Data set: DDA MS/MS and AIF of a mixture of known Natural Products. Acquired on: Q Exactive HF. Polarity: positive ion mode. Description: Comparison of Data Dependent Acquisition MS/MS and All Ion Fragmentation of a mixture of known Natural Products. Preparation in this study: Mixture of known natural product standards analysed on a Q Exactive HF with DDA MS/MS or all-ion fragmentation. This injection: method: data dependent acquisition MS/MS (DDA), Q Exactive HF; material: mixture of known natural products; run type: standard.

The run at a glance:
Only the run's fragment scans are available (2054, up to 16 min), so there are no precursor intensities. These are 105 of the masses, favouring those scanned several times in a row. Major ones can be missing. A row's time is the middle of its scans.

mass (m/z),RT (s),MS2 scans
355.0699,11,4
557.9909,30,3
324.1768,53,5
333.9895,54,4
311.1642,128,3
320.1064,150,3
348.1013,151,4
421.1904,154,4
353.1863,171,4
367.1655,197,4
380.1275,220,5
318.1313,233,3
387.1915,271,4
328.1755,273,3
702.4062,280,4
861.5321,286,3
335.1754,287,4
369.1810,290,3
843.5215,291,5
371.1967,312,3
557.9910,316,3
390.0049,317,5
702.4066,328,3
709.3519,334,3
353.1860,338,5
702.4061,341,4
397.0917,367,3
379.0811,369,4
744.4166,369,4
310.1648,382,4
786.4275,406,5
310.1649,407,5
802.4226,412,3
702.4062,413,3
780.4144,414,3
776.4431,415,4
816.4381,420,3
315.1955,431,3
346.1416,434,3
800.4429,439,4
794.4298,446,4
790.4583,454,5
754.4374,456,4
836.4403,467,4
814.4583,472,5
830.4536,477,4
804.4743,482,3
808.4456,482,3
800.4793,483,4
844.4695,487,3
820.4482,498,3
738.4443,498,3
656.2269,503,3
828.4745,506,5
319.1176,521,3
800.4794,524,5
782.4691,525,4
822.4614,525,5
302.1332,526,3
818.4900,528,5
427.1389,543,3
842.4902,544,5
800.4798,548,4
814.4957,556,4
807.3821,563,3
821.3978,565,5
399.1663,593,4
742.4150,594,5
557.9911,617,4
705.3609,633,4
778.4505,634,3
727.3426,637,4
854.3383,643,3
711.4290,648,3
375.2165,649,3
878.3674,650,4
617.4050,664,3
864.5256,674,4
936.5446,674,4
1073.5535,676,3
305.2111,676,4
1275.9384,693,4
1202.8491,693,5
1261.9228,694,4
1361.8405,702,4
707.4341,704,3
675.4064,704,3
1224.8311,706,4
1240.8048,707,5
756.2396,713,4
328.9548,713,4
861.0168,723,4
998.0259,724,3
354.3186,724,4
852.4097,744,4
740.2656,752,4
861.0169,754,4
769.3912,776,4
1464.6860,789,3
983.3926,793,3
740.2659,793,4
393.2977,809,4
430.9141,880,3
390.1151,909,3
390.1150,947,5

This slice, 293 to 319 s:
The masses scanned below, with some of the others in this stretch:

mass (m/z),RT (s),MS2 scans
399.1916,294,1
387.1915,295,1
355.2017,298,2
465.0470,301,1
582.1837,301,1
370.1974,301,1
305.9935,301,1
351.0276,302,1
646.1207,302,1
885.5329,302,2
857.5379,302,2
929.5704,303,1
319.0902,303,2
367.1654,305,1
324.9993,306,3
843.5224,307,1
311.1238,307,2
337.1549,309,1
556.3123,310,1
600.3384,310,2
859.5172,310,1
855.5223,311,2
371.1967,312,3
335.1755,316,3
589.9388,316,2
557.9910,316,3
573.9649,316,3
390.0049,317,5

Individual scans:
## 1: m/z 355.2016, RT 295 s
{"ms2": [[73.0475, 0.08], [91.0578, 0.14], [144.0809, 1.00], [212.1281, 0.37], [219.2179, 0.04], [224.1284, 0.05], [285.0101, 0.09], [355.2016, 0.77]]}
Composition C21H27N2O3+; not identified further. (p = 1.00). Likely class: Corynanthean-type alkaloids.
Annotated peaks:
- 144.0809 = C10H10N+
- 212.1281 = C11H18NO3+
- 224.1284 = C12H18NO3+
- 355.2016 = C21H27N2O3+ precursor

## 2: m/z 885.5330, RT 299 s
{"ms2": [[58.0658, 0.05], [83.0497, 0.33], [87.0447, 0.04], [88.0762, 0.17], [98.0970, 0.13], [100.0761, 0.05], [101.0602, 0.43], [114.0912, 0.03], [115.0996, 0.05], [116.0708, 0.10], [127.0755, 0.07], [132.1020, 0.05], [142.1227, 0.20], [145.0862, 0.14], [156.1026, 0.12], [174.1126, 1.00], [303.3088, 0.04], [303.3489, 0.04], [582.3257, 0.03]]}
C45H77N2O15+; most likely C45H76N2O15 as [M+H]+. No structure assigned. (p = 0.98). Likely class: Organooxygen compounds.
Annotated peaks:
- 58.0658 = C3H8N+
- 83.0497 = C5H7O+
- 87.0447 = C4H7O2+
- 88.0762 = C4H10NO+
- 98.0970 = C6H12N+
- 100.0761 = C5H10NO+
- 101.0602 = C5H9O2+
- 116.0708 = C5H10NO2+
- 127.0755 = C7H11O2+
- 132.1020 = C6H14NO2+
- 142.1227 = C8H16NO+
- 145.0862 = C7H13O3+
- 156.1026 = C8H14NO2+
- 174.1126 = C8H16NO3+
Ranked candidates for C45H76N2O15 [M+H]+:
- 0.50 spiramycin II, COC1C(OC(C)=O)CC(=O)OC(C)CC=CC=CC(OC2CCC(N(C)C)C(C)O2)C(C)CC(CC=O)C1OC1OC(C)C(OC2CC(C)(O)C(O)C(C)O2)C(N(C)C)C1O
- 0.08 COC1C(O)CC(=O)OC(C)CC=CC=CC(OC2CCC(N(C)C)C(C)O2)C(C)CC(CC=O)C1OC1OC(C)C(OC2CC(C)(O)C(O)C(C)O2)C(N(C)C)C1OC(C)=O
- 0.42 none of these

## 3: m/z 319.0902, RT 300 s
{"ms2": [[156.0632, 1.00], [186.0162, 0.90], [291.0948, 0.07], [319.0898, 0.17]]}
[M+Na]+ of C13H16N2O6; best candidate, uncertain: COC(=O)C(NC(=O)c1cccc(NC=O)c1O)C(C)O. (p = 0.59). Likely class: Benzene and substituted derivatives.
Annotated peaks:
- 156.0632 = C5H11NNaO3+
- 186.0162 = C8H5NNaO3+
- 291.0948 = C12H16N2NaO5+
- 319.0898 = C13H16N2NaO6+ precursor
Ranked candidates for C13H16N2O6 [M+Na]+:
- 0.59 COC(=O)C(NC(=O)c1cccc(NC=O)c1O)C(C)O
- 0.41 none of these

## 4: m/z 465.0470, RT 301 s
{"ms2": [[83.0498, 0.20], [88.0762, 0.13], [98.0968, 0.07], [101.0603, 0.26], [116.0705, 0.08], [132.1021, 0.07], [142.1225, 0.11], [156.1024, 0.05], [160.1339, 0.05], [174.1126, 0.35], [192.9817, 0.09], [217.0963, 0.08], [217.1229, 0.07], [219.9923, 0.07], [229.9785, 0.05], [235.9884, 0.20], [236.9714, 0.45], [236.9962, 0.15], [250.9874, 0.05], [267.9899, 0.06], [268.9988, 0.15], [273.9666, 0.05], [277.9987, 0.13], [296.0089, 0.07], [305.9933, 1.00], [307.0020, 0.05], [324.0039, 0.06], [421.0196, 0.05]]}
By mass alone: 174.1126 C8H16NO3+, 156.1024 C8H14NO2+, 142.1225 C8H16NO+, 132.1021 C6H14NO2+, 116.0705 C5H10NO2+, 101.0603 C5H9O2+, 98.0968 C6H12N+, 88.0762 C4H10NO+.

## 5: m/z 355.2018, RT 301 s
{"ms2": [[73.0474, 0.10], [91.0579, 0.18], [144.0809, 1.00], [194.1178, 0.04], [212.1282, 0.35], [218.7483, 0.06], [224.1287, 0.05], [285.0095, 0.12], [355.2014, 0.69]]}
Composition C21H27N2O3+; not identified further. (p = 1.00). Likely class: Corynanthean-type alkaloids.
Annotated peaks:
- 144.0809 = C10H10N+
- 212.1282 = C11H18NO3+
- 224.1287 = C12H18NO3+
- 355.2014 = C21H27N2O3+ precursor

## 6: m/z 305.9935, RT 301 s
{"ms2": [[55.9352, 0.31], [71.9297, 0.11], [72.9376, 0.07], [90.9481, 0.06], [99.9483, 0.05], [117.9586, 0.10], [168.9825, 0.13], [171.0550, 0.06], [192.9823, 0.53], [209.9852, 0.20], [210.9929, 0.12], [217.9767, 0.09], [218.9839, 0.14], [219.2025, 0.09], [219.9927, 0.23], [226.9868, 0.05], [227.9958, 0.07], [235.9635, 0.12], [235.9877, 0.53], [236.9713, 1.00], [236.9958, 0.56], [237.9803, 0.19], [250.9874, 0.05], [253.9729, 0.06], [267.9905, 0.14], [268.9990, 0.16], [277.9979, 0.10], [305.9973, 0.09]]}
Reads as inorganic or metal-containing ion. (p = 0.80)

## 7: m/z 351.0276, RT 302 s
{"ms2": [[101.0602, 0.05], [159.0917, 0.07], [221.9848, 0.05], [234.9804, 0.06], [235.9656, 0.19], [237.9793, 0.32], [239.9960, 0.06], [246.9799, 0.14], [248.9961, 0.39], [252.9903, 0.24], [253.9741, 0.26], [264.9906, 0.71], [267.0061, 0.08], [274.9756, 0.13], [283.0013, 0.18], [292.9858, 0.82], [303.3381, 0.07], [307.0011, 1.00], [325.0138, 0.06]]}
By mass alone: 101.0602 C5H9O2+.

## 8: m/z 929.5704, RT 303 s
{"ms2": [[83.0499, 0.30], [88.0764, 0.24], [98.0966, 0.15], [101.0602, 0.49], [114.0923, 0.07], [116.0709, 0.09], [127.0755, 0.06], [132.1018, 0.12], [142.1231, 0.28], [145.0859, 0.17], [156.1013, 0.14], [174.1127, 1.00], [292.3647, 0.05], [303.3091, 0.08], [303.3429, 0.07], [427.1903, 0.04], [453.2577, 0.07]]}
By mass alone: 174.1127 C8H16NO3+, 145.0859 C7H13O3+, 142.1231 C8H16NO+, 132.1018 C6H14NO2+, 127.0755 C7H11O2+, 116.0709 C5H10NO2+, 101.0602 C5H9O2+, 98.0966 C6H12N+.

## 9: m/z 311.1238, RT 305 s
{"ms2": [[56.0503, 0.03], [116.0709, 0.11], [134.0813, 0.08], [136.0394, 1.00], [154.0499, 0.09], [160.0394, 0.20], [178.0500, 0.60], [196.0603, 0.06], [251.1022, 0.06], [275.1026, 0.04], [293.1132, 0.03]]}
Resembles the [M+H]+ spectrum of methyl 2-[(3-formamido-2-hydroxybenzoyl)amino]-3-hydroxybutanoate (COC(=O)C(NC(=O)c1cccc(NC=O)c1O)C(C)O, m/z 297.1081); the precursor differs by +CH2. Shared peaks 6, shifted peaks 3. Likely C14H18N2O6, observed as [M+H]+. The scaffold is a hypothesis.
Annotated peaks:
- 116.0709 = C5H10NO2+
- 134.0813 = C5H12NO3+
- 136.0394 = C7H6NO2+
- 154.0499 = C7H8NO3+
- 160.0394 = C9H6NO2+
- 178.0500 = C9H8NO3+
- 196.0603 = C9H10NO4+
- 251.1022 = C12H15N2O4+
- 293.1132 = C14H17N2O5+

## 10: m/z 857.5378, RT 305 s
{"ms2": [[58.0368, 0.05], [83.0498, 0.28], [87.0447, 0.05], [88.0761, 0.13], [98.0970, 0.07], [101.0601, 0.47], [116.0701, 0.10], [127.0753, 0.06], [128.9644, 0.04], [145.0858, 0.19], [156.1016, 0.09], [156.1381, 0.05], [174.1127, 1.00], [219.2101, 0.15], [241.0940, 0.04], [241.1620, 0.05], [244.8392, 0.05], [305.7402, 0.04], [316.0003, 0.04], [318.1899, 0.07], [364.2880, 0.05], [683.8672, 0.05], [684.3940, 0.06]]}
[M+H]+ of C44H76N2O14; a weak lead is COC1CC(=O)OC(C)CC=CC=CC(OC2CCC(N(C)C)C(C)O2)C(C)CC(CC=O)C(OC2OC(C)C(OC3CC(C)(O)C(O)C(C)O3)C(N(C)C)C2O)C1OC or something close to it. (p = 0.50). Likely class: Organooxygen compounds.
Annotated peaks:
- 83.0498 = C5H7O+
- 87.0447 = C4H7O2+
- 88.0761 = C4H10NO+
- 98.0970 = C6H12N+
- 101.0601 = C5H9O2+
- 116.0701 = C5H10NO2+
- 127.0753 = C7H11O2+
- 145.0858 = C7H13O3+
- 156.1016 = C8H14NO2+
- 156.1381 = C9H18NO+
- 174.1127 = C8H16NO3+
- 219.2101 = C16H27+
Ranked candidates:
- 0.41 COC1CC(=O)OC(C)CC=CC=CC(OC2CCC(N(C)C)C(C)O2)C(C)CC(CC=O)C(OC2OC(C)C(OC3CC(C)(O)C(O)C(C)O3)C(N(C)C)C2O)C1OC as [M+H]+
- 0.04 CCC1OC(=O)CC(O)C(C)C(OC2OC(C)C(OC3CC(C)(O)C(O)C(C)O3)C(N(C)C)C2O)C(CC=O)CC(C)C(=O)C=CC(C)=CC1COC1CCCC(C)O1 as [M+NH4]+ (in silico)
- 0.55 none of these

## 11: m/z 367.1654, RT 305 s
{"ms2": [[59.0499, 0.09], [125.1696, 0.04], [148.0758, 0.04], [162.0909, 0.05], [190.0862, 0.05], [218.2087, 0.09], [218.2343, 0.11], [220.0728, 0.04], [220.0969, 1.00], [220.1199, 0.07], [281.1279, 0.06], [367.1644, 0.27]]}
Composition C21H23N2O4+; not identified further. (p = 1.00).
Annotated peaks:
- 59.0499 = C3H7O+
- 162.0909 = C10H12NO+
- 190.0862 = C11H12NO2+
- 220.0969 = C12H14NO3+
- 281.1279 = C17H17N2O2+
- 367.1644 = C21H23N2O4+ precursor

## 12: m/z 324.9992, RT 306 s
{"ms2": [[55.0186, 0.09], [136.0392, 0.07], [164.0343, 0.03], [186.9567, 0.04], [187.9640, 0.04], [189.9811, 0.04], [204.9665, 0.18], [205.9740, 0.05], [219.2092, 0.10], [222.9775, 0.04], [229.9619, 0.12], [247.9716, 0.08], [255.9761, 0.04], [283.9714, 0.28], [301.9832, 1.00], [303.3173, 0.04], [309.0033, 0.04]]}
Reads as inorganic or metal-containing ion. (p = 0.80)

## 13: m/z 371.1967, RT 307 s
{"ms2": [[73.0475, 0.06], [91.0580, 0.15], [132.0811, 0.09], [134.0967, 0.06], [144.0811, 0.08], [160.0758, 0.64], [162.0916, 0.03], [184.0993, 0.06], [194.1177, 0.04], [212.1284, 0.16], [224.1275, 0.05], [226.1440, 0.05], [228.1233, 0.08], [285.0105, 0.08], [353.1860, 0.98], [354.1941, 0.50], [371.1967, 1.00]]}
C21H27N2O4+; most likely C21H26N2O4 as [M+H]+. No structure assigned. (p = 0.97). Likely class: Yohimbine alkaloids.
Annotated peaks:
- 132.0811 = C9H10N+
- 134.0967 = C9H12N+
- 144.0811 = C10H10N+
- 160.0758 = C10H10NO+
- 194.1177 = C11H16NO2+
- 212.1284 = C11H18NO3+
- 224.1275 = C12H18NO3+
- 226.1440 = C12H20NO3+
- 228.1233 = C11H18NO4+
- 353.1860 = C21H25N2O3+
- 354.1941 = C21H26N2O3+•
- 371.1967 = C21H27N2O4+ precursor
Ranked candidates for C21H26N2O4 [M+H]+:
- 0.27 COC(=O)C1C(O)CCC2CN3CCC4(O)C(=Nc5ccccc54)C3CC21
- 0.09 COC(=O)C1C(O)CCC2CN3CCc4c(n(O)c5ccccc45)C3CC21
- 0.04 Yohimbine beta-N-oxide, COC(=O)C1C(O)CCC2C[N+]3([O-])CCc4c([nH]c5ccccc45)C3CC21
- 0.60 none of these

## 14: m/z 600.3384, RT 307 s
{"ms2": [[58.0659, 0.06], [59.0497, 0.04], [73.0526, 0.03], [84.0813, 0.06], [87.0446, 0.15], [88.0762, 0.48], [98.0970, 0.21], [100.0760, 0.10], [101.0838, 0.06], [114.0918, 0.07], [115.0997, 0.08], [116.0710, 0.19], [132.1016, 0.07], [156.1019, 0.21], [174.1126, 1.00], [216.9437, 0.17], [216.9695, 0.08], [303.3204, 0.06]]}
Composition C30H50NO11+; not identified further. (p = 1.00). Likely class: Organooxygen compounds.
Annotated peaks:
- 58.0659 = C3H8N+
- 84.0813 = C5H10N+
- 87.0446 = C4H7O2+
- 88.0762 = C4H10NO+
- 98.0970 = C6H12N+
- 100.0760 = C5H10NO+
- 114.0918 = C6H12NO+
- 116.0710 = C5H10NO2+
- 132.1016 = C6H14NO2+
- 156.1019 = C8H14NO2+
- 174.1126 = C8H16NO3+

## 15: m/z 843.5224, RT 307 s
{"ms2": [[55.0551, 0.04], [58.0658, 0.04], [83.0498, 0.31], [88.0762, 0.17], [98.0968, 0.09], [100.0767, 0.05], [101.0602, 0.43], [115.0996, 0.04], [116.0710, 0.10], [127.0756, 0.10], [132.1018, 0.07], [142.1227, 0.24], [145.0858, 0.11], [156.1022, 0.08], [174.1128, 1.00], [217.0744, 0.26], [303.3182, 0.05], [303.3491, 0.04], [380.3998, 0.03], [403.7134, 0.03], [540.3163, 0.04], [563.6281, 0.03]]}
[M+H]+ of Spiramycin (C43H74N2O14); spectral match. C1C(OC2C(C)OC(OC3C(CC=O)CC(C)C(OC4CCC(N(C)C)C(C)O4)C=CC=CCC(C)OC(=O)CC(O)C3OC)C(O)C2N(C)C)OC(C)C(O)C1(C)O.
Annotated peaks:
- 83.0498 = C5H7O+
- 88.0762 = C4H10NO+
- 98.0968 = C6H12N+
- 100.0767 = C5H10NO+
- 101.0602 = C5H9O2+
- 116.0710 = C5H10NO2+
- 127.0756 = C7H11O2+
- 132.1018 = C6H14NO2+
- 142.1227 = C8H16NO+ (piece *C1CCC(N(C)C)C(C)O1)
- 145.0858 = C7H13O3+ (piece *C1CC(C)(O)C(O)C(C)O1)
- 156.1022 = C8H14NO2+
- 174.1128 = C8H16NO3+
- 540.3163 = C28H46NO9+

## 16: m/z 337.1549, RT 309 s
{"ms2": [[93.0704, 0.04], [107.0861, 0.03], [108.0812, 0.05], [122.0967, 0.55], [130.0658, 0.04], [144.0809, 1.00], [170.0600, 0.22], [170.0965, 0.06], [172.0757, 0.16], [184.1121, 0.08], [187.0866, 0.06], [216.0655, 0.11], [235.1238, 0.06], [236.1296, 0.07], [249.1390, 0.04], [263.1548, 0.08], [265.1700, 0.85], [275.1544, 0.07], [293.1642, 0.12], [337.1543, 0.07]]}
C20H21N2O3+; most likely C20H20N2O3 as [M+H]+. No structure assigned. (p = 0.73).
Annotated peaks:
- 108.0812 = C7H10N+
- 122.0967 = C8H12N+
- 130.0658 = C9H8N+
- 144.0809 = C10H10N+
- 170.0600 = C11H8NO+
- 170.0965 = C12H12N+
- 172.0757 = C11H10NO+
- 184.1121 = C13H14N+
- 187.0866 = C11H11N2O+
- 216.0655 = C12H10NO3+
- 235.1238 = C16H15N2+
- 263.1548 = C18H19N2+
- 265.1700 = C18H21N2+
- 275.1544 = C19H19N2+
- 293.1642 = C19H21N2O+
- 337.1543 = C20H21N2O3+ precursor

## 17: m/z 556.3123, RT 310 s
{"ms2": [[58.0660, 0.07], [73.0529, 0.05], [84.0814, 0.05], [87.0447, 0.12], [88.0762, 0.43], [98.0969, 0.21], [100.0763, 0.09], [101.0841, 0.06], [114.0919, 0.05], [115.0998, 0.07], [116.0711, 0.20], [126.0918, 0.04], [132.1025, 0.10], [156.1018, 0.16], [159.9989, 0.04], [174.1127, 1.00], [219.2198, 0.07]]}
Composition C28H46NO10+; not identified further. (p = 1.00).
Annotated peaks:
- 58.0660 = C3H8N+
- 84.0814 = C5H10N+
- 87.0447 = C4H7O2+
- 88.0762 = C4H10NO+
- 98.0969 = C6H12N+
- 100.0763 = C5H10NO+
- 114.0919 = C6H12NO+
- 116.0711 = C5H10NO2+
- 132.1025 = C6H14NO2+
- 156.1018 = C8H14NO2+
- 174.1127 = C8H16NO3+

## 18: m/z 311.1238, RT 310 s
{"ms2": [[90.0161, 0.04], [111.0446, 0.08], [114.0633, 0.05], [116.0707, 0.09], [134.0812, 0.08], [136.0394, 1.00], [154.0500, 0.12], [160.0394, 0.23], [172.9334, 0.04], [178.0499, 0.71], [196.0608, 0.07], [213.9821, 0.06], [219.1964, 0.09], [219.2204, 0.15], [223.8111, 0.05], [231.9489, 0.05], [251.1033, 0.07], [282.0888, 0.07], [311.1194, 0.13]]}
C14H19N2O6+; most likely C14H18N2O6 as [M+H]+. No structure assigned. (p = 0.97).
Annotated peaks:
- 111.0446 = C6H7O2+
- 116.0707 = C5H10NO2+
- 134.0812 = C5H12NO3+
- 136.0394 = C7H6NO2+
- 154.0500 = C7H8NO3+
- 160.0394 = C9H6NO2+
- 178.0499 = C9H8NO3+
- 196.0608 = C9H10NO4+
- 251.1033 = C12H15N2O4+
Ranked candidates for C14H18N2O6 [M+H]+:
- 0.14 COC(=O)C(NC(=O)c1cccc(NC(C)=O)c1O)C(C)O (in silico)
- 0.86 none of these

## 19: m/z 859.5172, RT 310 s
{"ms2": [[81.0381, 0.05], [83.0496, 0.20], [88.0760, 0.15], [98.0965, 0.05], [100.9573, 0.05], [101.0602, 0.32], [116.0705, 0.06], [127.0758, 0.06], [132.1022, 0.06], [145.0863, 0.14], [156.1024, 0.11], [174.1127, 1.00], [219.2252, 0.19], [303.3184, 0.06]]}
Composition C43H75N2O15+; not identified further. (p = 1.00). Likely class: Organooxygen compounds.
Annotated peaks:
- 83.0496 = C5H7O+
- 88.0760 = C4H10NO+
- 98.0965 = C6H12N+
- 101.0602 = C5H9O2+
- 116.0705 = C5H10NO2+
- 127.0758 = C7H11O2+
- 132.1022 = C6H14NO2+
- 145.0863 = C7H13O3+
- 156.1024 = C8H14NO2+
- 174.1127 = C8H16NO3+

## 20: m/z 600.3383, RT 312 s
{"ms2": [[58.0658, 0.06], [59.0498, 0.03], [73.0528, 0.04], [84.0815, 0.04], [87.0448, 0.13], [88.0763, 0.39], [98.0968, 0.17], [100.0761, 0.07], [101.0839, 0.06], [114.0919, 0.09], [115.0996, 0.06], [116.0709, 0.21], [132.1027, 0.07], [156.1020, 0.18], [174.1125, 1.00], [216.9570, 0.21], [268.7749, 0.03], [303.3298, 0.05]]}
Composition C30H50NO11+; not identified further. (p = 1.00). Likely class: Organooxygen compounds.
Annotated peaks:
- 58.0658 = C3H8N+
- 84.0815 = C5H10N+
- 87.0448 = C4H7O2+
- 88.0763 = C4H10NO+
- 98.0968 = C6H12N+
- 100.0761 = C5H10NO+
- 114.0919 = C6H12NO+
- 116.0709 = C5H10NO2+
- 132.1027 = C6H14NO2+
- 156.1020 = C8H14NO2+
- 174.1125 = C8H16NO3+

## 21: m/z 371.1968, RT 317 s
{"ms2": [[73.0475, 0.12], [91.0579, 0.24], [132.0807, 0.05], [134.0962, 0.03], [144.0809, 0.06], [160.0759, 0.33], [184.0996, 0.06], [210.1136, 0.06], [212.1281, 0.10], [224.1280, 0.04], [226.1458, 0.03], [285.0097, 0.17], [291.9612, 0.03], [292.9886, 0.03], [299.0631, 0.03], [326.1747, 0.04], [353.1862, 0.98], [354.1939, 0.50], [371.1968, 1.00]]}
C21H27N2O4+; most likely C21H26N2O4 as [M+H]+. No structure assigned. (p = 0.96).
Annotated peaks:
- 132.0807 = C9H10N+
- 144.0809 = C10H10N+
- 160.0759 = C10H10NO+
- 210.1136 = C11H16NO3+
- 212.1281 = C11H18NO3+
- 326.1747 = C20H24NO3+
- 353.1862 = C21H25N2O3+
- 354.1939 = C21H26N2O3+•
- 371.1968 = C21H27N2O4+ precursor
Ranked candidates for C21H26N2O4 [M+H]+:
- 0.27 COC(=O)C1C(O)CCC2CN3CCC4(O)C(=Nc5ccccc54)C3CC21
- 0.09 COC(=O)C1C(O)CCC2CN3CCc4c(n(O)c5ccccc45)C3CC21
- 0.04 Yohimbine beta-N-oxide, COC(=O)C1C(O)CCC2C[N+]3([O-])CCc4c([nH]c5ccccc45)C3CC21
- 0.60 none of these

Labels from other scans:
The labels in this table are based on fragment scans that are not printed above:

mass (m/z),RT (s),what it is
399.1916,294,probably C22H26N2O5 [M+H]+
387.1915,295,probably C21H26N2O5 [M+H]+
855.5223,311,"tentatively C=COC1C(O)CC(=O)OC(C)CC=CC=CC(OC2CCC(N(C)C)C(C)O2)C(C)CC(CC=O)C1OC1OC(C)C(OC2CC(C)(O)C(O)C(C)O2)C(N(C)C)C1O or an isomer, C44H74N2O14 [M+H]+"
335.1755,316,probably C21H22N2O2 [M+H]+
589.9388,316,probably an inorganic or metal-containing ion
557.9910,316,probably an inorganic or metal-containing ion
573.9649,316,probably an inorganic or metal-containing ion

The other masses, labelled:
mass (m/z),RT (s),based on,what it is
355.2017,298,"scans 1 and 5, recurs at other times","C21H27N2O3+ (perhaps background, or a peak's tail)"
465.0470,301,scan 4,unknown
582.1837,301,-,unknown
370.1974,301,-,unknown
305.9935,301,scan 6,probably an inorganic or metal-containing ion
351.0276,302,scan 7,unknown
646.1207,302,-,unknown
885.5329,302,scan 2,probably C45H76N2O15 [M+H]+
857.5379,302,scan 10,"tentatively COC1CC(=O)OC(C)CC=CC=CC(OC2CCC(N(C)C)C(C)O2)C(C)CC(CC=O)C(OC2OC(C)C(OC3CC(C)(O)C(O)C(C)O3)C(N(C)C)C2O)C1OC or an isomer, C44H76N2O14 [M+H]+"
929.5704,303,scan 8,unknown
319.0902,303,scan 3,"tentatively COC(=O)C(NC(=O)c1cccc(NC=O)c1O)C(C)O, C13H16N2O6 [M+Na]+"
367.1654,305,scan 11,C21H23N2O4+
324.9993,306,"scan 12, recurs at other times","probably an inorganic or metal-containing ion (perhaps background, or a peak's tail)"
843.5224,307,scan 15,"putatively Spiramycin, C43H74N2O14 [M+H]+"
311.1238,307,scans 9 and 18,probably C14H18N2O6 [M+H]+
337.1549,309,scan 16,probably C20H20N2O3 [M+H]+
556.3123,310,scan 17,C28H46NO10+
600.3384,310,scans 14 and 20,C30H50NO11+
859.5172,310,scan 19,C43H75N2O15+
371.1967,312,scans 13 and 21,probably C21H26N2O4 [M+H]+
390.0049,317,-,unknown